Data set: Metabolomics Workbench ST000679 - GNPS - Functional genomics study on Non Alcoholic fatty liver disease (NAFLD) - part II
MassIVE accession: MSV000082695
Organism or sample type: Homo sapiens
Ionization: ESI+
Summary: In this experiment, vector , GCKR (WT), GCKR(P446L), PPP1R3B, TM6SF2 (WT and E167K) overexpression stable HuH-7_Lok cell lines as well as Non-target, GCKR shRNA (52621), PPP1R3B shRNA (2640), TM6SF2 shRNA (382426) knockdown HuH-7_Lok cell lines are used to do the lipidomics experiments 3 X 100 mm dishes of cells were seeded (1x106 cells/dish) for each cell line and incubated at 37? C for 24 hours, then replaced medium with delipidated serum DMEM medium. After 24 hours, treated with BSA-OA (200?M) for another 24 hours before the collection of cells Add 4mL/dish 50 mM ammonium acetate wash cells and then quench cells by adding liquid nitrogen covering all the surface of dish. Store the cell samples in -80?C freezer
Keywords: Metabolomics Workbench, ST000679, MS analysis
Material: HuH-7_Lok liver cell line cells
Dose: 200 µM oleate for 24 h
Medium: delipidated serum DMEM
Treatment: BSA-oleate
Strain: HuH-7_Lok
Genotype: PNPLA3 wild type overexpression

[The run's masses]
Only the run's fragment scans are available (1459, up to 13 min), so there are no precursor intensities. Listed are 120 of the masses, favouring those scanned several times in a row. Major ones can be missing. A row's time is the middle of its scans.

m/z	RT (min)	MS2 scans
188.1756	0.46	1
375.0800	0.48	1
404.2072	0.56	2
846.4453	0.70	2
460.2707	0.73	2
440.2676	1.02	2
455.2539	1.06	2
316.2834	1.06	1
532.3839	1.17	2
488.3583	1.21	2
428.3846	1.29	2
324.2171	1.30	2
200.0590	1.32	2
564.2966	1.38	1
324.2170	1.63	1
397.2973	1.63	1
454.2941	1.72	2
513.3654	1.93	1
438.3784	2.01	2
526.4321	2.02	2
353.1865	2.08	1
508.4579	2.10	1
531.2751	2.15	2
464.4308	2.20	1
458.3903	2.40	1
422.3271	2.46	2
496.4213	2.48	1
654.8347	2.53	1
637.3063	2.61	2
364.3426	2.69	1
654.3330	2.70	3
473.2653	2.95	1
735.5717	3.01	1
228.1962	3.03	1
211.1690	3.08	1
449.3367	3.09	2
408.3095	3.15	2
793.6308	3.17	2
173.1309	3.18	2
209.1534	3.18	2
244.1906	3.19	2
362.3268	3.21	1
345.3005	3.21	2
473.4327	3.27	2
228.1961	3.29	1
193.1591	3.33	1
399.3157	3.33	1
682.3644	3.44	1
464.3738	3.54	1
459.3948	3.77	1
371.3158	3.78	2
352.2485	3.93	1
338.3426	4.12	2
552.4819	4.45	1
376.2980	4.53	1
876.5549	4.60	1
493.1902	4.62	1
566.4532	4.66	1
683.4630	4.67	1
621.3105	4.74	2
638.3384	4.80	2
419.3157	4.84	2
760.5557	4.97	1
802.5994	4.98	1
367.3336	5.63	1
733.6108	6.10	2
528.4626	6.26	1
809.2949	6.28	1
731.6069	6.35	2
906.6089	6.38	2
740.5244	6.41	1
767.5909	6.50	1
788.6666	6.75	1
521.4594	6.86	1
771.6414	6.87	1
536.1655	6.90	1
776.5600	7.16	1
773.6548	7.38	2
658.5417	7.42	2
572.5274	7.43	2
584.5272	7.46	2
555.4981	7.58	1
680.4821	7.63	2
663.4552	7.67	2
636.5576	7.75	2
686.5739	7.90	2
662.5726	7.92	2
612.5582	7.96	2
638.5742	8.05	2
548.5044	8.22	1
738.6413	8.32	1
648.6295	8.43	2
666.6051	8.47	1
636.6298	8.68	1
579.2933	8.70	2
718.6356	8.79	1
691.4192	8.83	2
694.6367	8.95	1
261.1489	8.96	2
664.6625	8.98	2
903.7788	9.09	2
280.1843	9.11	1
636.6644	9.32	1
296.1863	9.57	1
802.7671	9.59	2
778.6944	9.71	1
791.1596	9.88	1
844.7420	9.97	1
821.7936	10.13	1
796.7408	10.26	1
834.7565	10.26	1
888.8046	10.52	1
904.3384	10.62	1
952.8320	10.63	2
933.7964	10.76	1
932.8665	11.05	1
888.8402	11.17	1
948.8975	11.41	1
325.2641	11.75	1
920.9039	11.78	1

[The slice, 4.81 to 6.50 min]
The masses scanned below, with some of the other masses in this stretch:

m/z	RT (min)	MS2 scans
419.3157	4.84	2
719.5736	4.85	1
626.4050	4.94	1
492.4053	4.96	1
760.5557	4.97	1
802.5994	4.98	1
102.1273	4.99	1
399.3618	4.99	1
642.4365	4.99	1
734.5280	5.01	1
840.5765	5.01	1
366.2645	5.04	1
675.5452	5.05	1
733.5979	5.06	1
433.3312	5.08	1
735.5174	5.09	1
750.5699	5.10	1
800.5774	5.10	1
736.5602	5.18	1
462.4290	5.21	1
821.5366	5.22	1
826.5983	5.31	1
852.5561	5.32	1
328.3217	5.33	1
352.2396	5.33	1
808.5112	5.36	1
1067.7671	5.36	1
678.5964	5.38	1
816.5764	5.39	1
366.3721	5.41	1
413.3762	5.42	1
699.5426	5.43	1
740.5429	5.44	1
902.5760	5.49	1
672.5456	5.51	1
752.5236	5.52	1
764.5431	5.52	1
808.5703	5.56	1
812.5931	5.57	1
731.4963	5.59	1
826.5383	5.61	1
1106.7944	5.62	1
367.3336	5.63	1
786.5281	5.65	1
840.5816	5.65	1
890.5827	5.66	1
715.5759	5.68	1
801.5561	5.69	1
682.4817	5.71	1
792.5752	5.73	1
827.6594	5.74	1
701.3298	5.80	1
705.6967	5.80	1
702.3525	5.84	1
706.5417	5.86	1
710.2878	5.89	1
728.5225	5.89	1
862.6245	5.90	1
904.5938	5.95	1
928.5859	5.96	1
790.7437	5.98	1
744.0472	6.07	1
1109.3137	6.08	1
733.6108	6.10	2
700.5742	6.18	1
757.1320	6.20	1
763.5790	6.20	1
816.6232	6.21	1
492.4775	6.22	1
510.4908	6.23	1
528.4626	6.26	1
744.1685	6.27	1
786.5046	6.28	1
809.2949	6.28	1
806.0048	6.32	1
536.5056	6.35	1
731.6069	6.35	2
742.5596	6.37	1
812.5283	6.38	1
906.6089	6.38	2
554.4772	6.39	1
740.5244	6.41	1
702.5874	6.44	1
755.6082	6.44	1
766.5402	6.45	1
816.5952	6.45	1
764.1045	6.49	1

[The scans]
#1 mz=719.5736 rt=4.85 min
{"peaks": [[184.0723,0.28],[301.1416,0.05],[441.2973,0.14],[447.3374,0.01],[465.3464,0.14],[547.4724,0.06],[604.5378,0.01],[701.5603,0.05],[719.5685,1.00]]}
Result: C39H80N2O7P+; most likely C39H79N2O7P as [M+H]+. No structure assigned. This scan alone may not settle the call.
Peak assignments: 719.5685: precursor | 701.5603: C39H78N2O6P+ (loss of H2O) | 465.3464: C23H50N2O5P+ | 441.2973: C21H46O7P+ | 301.1416: C11H26O7P+

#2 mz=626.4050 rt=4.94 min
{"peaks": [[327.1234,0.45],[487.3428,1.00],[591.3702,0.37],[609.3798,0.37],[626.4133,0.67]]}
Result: Formula candidates: C37H56NO7+ 0.52. Top candidate: [M+NH4]+ of C37H52O7. Assuming C37H56NO7+: assigned ions: 609.3798 C37H53O7+, 591.3702 C37H51O6+, 487.3428 C30H47O5+, 327.1234 C19H19O5+. Neutral losses: NH3 to 609.3798.

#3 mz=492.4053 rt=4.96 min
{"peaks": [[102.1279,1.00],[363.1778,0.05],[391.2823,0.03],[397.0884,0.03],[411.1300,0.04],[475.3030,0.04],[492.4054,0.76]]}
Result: Tentative composition C30H54NO4+. This scan alone may not settle the call.

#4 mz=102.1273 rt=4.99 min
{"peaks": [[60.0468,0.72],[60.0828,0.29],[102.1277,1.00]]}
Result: Tentative composition C6H16N+.

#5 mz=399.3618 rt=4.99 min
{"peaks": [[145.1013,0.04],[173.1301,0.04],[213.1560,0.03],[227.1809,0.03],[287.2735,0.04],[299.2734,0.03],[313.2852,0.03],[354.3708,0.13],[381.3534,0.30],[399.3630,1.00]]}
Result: Tentative composition C28H47O+. Likely class: Steroids and steroid derivatives.
Structure candidates for C28H46O [M+H]+, most likely first: Dihydrotachysterol, CC1CCC(O)CC1=CC=C1CCCC2(C)C1CCC2C(C)C=CC(C)C(C)C 0.35 | fecosterol, C=C(CCC(C)C1CCC2C3=C(CCC21C)C1(C)CCC(O)CC1CC3)C(C)C 0.07 | episterol, C=C(CCC(C)C1CCC2C3=CCC4CC(O)CCC4(C)C3CCC21C)C(C)C 0.06 | other 0.52
Peak assignments: 399.3630: precursor | 381.3534: C28H45+ (loss of H2O) | 299.2734: C22H35+ | 287.2735: C21H35+ | 145.1013: C11H13+

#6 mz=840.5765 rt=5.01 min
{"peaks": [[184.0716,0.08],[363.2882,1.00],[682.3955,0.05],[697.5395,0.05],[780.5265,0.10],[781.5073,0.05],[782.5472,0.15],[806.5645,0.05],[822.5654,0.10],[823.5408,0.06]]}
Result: Tentative composition C46H83NO10P+.
Peak assignments: 822.5654: C46H81NO9P+ (loss of H2O) | 782.5472: C44H79O9P+• | 363.2882: C23H39O3+

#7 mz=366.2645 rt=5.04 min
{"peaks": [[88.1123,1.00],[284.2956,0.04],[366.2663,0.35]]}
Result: Tentative composition C21H36NO4+. This scan alone may not settle the call.
Peak assignments: 366.2663: precursor | 88.1123: C5H14N+

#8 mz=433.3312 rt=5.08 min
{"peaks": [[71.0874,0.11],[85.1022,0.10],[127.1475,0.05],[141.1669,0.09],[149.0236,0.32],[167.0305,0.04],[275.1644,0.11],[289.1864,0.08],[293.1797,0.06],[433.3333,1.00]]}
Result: C27H45O4+; most likely C27H44O4 as [M+H]+. No structure assigned. This scan alone may not settle the call.
Structure candidates for C27H44O4 [M+H]+, most likely first: 2-O-decyl 1-O-nonyl benzene-1,2-dicarboxylate, CCCCCCCCCCOC(=O)c1ccccc1C(=O)OCCCCCCCCC 0.13 | other 0.87
Peak assignments: 433.3333: precursor | 275.1644: C17H23O3+ | 149.0236: C8H5O3+ | 127.1475: C9H19+ | 85.1022: C6H13+

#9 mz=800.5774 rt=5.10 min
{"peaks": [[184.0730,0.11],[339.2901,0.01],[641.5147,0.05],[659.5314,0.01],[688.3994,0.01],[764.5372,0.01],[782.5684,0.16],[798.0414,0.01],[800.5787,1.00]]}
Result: A weak lead: PC 36:3;O, C44H82NO9P, [M+H]+.
Peak assignments: 800.5787: precursor | 782.5684: C44H81NO8P+ (loss of H2O) | 339.2901: C21H39O3+ | 184.0730: C5H15NO4P+

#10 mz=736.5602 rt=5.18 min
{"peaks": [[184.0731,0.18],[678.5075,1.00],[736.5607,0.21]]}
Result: Tentative composition C44H71N7NaO+. This scan alone may not settle the call.
Peak assignments: 736.5607: precursor | 678.5075: C42H65N5NaO+ (loss of C2H6N2)

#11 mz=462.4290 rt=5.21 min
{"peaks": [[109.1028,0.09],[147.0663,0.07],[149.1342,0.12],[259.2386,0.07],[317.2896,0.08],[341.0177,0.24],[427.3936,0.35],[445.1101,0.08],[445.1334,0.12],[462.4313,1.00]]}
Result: Tentative composition C30H56NO2+. This scan alone may not settle the call.

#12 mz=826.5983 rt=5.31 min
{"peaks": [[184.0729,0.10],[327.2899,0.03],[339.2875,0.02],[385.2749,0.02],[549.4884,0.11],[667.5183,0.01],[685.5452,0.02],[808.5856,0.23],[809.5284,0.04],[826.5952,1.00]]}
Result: C46H85NO9P+; most likely C46H84NO9P as [M+H]+. No structure assigned.
Peak assignments: 826.5952: precursor | 808.5856: C46H83NO8P+ (loss of H2O) | 549.4884: C35H65O4+ | 385.2749: C25H37O3+ | 327.2899: C20H39O3+ | 184.0729: C5H15NO4P+

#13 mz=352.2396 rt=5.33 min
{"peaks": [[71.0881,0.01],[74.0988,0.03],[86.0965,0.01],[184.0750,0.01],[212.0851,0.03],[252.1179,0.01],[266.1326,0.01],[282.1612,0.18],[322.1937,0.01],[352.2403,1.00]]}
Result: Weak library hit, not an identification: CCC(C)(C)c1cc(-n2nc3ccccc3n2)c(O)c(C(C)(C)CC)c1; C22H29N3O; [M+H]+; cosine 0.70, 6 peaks. Formula candidates: C22H30N3O+ 0.32.

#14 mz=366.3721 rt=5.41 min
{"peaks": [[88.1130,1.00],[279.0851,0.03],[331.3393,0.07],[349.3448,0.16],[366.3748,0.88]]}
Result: Tentative composition C24H48NO+.
Structure candidates for C24H47NO [M+H]+, most likely first: N-pentylnonadec-9-enamide, CCCCCCCCCC=CCCCCCCCC(=O)NCCCCC 0.12 | other 0.88
Peak assignments: 366.3748: precursor | 349.3448: C24H45O+ (loss of NH3) | 88.1130: C5H14N+

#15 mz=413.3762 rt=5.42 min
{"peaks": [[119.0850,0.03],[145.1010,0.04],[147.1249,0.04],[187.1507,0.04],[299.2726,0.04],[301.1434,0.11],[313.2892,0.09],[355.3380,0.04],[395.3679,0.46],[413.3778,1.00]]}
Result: Tentative composition C29H49O+. This scan alone may not settle the call.
Structure candidates for C29H48O [M+H]+, most likely first: CC(C)CCCC(C)C1CCC2C3=CC=C4C(C)(C)C(O)CCC4(C)C3CCC21C 0.17 | CC(=O)C1CCC2(C)C(=CCC3C2CCC2(C)C(C(C)CCCC(C)C)CCC32)C1 0.05 | CC(C)CCCC(C)C1CCC2C3=C(CCC21C)C1(C)C(C)CC(=O)C(C)C1CC3 0.03 | other 0.75
Peak assignments: 413.3778: precursor | 395.3679: C29H47+ (loss of H2O) | 355.3380: C26H43+ (loss of C3H6O) | 313.2892: C23H37+ | 299.2726: C22H35+ | 145.1010: C11H13+ | 119.0850: C9H11+

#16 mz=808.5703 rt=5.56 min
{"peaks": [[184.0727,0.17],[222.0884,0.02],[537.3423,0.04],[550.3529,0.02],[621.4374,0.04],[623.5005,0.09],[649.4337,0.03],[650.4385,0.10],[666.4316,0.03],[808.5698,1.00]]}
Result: Tentative composition C42H83NO11P+.
Structure candidates for C42H82NO11P [M+H]+, most likely first: CCCCCCCCCCCCCCCC(=O)OCC(COP(=O)([O-])OCC[N+](C)(C)C)OC(=O)CCCCCCCC1OOC(CCCCCCCC)O1 0.33 | CCCCCCCCCCCCCCCC(=O)OCC(COP(=O)(O)OCCN(C)CC)OC(=O)CCCCCCCC1OOC(CCCCCCCC)O1 0.03 | other 0.64
Peak assignments: 808.5698: precursor | 666.4316: C33H65NO10P+ | 650.4385: C33H65NO9P+ | 550.3529: C27H53NO8P+ | 222.0884: C8H17NO4P+ | 184.0727: C5H15NO4P+

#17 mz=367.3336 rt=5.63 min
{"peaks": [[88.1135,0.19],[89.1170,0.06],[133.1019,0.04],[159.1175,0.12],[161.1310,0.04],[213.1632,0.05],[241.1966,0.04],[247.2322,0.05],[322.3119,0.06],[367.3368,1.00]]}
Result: Neutral losses: CH3NO to 322.3119. Low-mass fragments fit 159.1175 C12H15+, 133.1019 C10H13+.

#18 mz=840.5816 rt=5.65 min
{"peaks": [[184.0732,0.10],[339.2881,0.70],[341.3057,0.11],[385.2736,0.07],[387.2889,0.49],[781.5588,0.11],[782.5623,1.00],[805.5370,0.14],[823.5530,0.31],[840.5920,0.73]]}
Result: Composition C46H83NO10P+; not identified further.
Peak assignments: 823.5530: C46H80O10P+ (loss of NH3) | 805.5370: C46H78O9P+ (loss of H2O + NH3) | 781.5588: C44H80NO8P+• | 387.2889: C25H39O3+ | 341.3057: C21H41O3+ | 339.2881: C21H39O3+ | 184.0732: C5H15NO4P+

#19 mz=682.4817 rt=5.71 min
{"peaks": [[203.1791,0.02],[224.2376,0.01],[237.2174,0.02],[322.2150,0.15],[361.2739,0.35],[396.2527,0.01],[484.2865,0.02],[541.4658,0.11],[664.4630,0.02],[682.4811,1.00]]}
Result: Tentative composition C38H69NO7P+.
Peak assignments: 682.4811: precursor | 396.2527: C18H39NO6P+ | 361.2739: C23H37O3+ | 203.1791: C15H23+

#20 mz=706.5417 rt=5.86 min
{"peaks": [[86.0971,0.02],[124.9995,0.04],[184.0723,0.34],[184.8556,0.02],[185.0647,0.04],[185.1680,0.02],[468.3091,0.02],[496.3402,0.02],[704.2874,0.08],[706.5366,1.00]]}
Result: [M+H]+ of PC 30:0, C38H76NO8P (rule-based lipid annotation).
Peak assignments: 706.5366: precursor | 496.3402: C24H51NO7P+ | 468.3091: C22H47NO7P+ | 124.9995: C2H6O4P+ | 86.0971: C5H12N+

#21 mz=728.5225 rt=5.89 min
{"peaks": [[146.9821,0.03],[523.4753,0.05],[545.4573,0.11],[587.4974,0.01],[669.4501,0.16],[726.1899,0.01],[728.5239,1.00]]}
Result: Appears at about the same time as scan 20, and together they fit one molecule, C38H76NO8P, as [M+H]+ there and [M+Na]+ here. So this ion is probably C38H76NNaO8P+.
Peak assignments: 728.5239: precursor | 669.4501: C35H67NaO8P+ (loss of C3H9N) | 146.9821: C2H5NaO4P+

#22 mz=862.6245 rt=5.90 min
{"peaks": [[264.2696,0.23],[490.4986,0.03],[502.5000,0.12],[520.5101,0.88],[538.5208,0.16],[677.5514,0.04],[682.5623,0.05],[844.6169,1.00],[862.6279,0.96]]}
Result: A weak lead: Hex2Cer 34:1;O2, C46H87NO13, [M+H]+.
Peak assignments: 862.6279: precursor | 844.6169: C46H86NO12+ (loss of H2O) | 682.5623: C40H76NO7+ | 538.5208: C34H68NO3+ | 520.5101: C34H66NO2+ | 502.5000: C34H64NO+ | 264.2696: C18H34N+

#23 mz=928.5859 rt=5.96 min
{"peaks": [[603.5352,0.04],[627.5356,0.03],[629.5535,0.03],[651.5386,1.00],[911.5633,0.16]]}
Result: A weak lead: PI 40:6, C49H83O13P, [M+NH4]+.
Peak assignments: 911.5633: C49H84O13P+ (loss of NH3)

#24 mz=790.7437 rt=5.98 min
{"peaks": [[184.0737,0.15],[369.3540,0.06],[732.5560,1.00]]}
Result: Tentative composition C54H96NO2+. Some main peaks are unassigned, so the spectrum may be mixed.

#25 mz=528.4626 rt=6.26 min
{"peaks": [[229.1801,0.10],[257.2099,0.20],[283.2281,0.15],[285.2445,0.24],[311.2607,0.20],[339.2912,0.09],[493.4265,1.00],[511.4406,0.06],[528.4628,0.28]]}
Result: Composition C31H62NO5+; not identified further.
Peak assignments: 528.4628: precursor | 493.4265: C31H57O4+ (loss of H2O + NH3) | 339.2912: C21H39O3+ | 285.2445: C20H31N+• | 283.2281: C17H31O3+ | 257.2099: C15H29O3+ | 229.1801: C13H25O3+

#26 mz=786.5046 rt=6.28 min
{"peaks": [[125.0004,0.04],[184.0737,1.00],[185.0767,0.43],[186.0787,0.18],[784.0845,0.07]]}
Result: Precursor ion composition C45H73NO8P+; no structure assigned.
Peak assignments: 184.0737: C5H15NO4P+

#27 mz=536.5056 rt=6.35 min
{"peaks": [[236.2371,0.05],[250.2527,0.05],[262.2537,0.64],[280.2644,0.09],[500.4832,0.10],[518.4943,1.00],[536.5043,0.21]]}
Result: C34H66NO3+; most likely C34H65NO3 as [M+H]+. No structure assigned.
Peak assignments: 536.5043: precursor | 518.4943: C34H64NO2+ (loss of H2O) | 500.4832: C34H62NO+ (loss of 2 H2O) | 280.2644: C18H34NO+ | 262.2537: C18H32N+ | 250.2527: C17H32N+ | 236.2371: C16H30N+

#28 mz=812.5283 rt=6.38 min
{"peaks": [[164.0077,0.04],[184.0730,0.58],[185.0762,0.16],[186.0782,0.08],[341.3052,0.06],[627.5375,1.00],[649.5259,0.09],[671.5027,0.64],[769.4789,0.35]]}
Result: Level 4: C47H75NO8P+.
Peak assignments: 769.4789: C45H70O8P+ (loss of C2H5N) | 671.5027: C45H67O4+ | 341.3052: C21H41O3+ | 184.0730: C5H15NO4P+

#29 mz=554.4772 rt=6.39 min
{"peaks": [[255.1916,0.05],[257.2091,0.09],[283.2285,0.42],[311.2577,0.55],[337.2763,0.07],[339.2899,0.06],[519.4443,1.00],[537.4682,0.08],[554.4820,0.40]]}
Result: diacylglycerol; DG 14:1_16:1; C33H60O5; [M+NH4]+. Double-bond positions are not determined.
Peak assignments: 554.4820: precursor | 339.2899: C21H39O3+ | 311.2577: C19H35O3+ | 283.2285: C17H31O3+

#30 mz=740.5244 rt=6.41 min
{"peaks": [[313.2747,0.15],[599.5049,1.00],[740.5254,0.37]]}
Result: Lipid: PE 36:4 (C41H74NO8P, [M+H]+).
Peak assignments: 740.5254: precursor | 599.5049: C39H67O4+ | 313.2747: C19H37O3+

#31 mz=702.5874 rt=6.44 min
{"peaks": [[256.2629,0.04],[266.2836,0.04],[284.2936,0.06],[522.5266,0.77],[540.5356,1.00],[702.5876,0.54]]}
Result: C40H79NO8, [M+H]+: HexCer 34:0;O2 or an isomer (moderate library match). Only the total of carbons and double bonds is known.
Peak assignments: 702.5876: precursor | 540.5356: C34H70NO3+ | 522.5266: C34H68NO2+ | 284.2936: C18H38NO+ | 266.2836: C18H36N+ | 256.2629: C16H34NO+

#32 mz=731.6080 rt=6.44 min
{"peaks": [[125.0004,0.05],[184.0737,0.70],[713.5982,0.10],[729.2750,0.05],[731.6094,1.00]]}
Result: SM 36:1;O2, C41H83N2O6P, [M+H]+; sphingomyelin by its class-specific fragments. Sum composition; the individual chains are not resolved.
Peak assignments: 731.6094: precursor | 713.5982: C41H82N2O5P+ (loss of H2O) | 184.0737: C5H15NO4P+ | 125.0004: C2H6O4P+

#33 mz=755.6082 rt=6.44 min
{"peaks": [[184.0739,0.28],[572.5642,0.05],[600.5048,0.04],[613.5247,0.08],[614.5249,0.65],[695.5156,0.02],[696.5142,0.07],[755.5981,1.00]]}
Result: C43H84N2O6P+; most likely C43H83N2O6P as [M+H]+. No structure assigned.
Peak assignments: 755.5981: precursor | 614.5249: C36H73NO4P+ | 184.0739: C5H15NO4P+

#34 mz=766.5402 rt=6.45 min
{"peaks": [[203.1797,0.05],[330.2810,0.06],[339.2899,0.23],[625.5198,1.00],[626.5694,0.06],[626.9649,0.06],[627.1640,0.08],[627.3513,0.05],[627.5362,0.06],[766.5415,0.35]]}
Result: Level 3: PE 38:5 | C43H76NO8P | [M+H]+. Sum composition; the individual chains are not resolved.
Peak assignments: 766.5415: precursor | 627.5362: C41H71O4+ | 625.5198: C41H69O4+ | 339.2899: C21H39O3+ | 330.2810: C22H36NO+ | 203.1797: C15H23+

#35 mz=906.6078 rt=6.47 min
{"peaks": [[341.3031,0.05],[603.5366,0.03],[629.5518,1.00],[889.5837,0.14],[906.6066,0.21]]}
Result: A weak lead: PI 38:3, C47H85O13P, [M+NH4]+.
Peak assignments: 906.6066: precursor | 889.5837: C47H86O13P+ (loss of NH3) | 629.5518: C41H73O4+

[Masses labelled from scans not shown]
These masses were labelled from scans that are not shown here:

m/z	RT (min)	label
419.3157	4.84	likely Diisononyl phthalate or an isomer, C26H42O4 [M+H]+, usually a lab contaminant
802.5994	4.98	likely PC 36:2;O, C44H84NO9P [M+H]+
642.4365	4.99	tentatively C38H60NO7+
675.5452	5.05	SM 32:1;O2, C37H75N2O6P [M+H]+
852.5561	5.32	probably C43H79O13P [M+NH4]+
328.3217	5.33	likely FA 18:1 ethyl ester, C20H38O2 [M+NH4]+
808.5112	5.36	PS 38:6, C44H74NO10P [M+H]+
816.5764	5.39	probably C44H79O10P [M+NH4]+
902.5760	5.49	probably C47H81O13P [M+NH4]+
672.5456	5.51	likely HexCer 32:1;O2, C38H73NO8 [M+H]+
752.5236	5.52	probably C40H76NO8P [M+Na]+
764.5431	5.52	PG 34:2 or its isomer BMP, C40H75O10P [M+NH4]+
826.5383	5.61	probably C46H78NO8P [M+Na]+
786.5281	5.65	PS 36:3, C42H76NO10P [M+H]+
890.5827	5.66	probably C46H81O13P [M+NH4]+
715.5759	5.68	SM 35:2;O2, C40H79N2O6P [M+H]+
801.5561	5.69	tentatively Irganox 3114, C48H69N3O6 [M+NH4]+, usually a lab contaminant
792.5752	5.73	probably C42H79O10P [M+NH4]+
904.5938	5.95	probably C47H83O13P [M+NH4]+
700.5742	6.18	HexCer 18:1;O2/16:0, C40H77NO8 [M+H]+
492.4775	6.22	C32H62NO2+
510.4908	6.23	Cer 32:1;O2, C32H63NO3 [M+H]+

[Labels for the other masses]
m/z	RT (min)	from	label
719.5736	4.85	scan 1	probably C39H79N2O7P [M+H]+
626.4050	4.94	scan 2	unknown
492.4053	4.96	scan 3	tentatively C30H54NO4+
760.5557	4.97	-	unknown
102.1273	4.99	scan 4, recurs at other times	tentatively C6H16N+ (perhaps background, or a peak's tail)
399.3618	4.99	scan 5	tentatively C28H47O+
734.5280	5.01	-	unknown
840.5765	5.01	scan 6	tentatively C46H83NO10P+
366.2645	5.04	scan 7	tentatively C21H36NO4+
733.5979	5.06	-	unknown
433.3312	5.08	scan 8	probably C27H44O4 [M+H]+
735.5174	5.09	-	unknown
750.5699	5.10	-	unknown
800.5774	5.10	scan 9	tentatively PC 36:3;O, C44H82NO9P [M+H]+
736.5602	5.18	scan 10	tentatively C44H71N7NaO+
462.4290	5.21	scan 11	tentatively C30H56NO2+
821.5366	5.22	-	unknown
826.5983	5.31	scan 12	probably C46H84NO9P [M+H]+
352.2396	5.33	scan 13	unknown
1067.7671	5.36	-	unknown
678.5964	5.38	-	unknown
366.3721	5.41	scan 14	tentatively C24H48NO+
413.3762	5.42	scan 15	tentatively C29H49O+
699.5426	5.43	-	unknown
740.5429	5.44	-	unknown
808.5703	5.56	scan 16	tentatively C42H83NO11P+
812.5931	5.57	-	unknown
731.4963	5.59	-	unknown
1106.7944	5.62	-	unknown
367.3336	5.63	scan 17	unknown
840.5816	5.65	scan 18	C46H83NO10P+
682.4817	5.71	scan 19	tentatively C38H69NO7P+
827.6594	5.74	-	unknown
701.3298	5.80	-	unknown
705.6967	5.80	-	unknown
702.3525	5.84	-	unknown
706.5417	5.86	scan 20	PC 30:0, C38H76NO8P [M+H]+
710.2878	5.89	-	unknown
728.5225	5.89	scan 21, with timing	probably [M+Na]+ of the molecule that gives 706.5417 (PC 30:0)
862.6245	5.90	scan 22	tentatively Hex2Cer 34:1;O2, C46H87NO13 [M+H]+
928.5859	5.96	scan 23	tentatively PI 40:6, C49H83O13P [M+NH4]+
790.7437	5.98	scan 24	tentatively C54H96NO2+ (the spectrum may be mixed)
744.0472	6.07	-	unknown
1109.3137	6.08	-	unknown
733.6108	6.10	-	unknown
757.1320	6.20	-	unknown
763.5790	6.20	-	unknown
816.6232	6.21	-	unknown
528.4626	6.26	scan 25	C31H62NO5+
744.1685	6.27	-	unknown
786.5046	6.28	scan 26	C45H73NO8P+
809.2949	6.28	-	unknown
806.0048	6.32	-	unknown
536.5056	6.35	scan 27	probably C34H65NO3 [M+H]+
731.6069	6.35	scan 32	SM 36:1;O2, C41H83N2O6P [M+H]+
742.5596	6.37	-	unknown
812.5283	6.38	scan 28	C47H75NO8P+
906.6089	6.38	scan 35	tentatively PI 38:3, C47H85O13P [M+NH4]+
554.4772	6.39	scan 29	DG 14:1_16:1, C33H60O5 [M+NH4]+
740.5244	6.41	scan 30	PE 36:4, C41H74NO8P [M+H]+
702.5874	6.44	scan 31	tentatively HexCer 34:0;O2 or an isomer, C40H79NO8 [M+H]+
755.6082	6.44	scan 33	probably C43H83N2O6P [M+H]+
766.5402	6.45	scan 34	PE 38:5, C43H76NO8P [M+H]+
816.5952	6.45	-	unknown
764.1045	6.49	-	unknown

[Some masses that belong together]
- At 5.86 min, 2 masses probably come from one molecule, PC 30:0 (C38H76NO8P): 706.5417 [M+H]+ and 728.5225 [M+Na]+.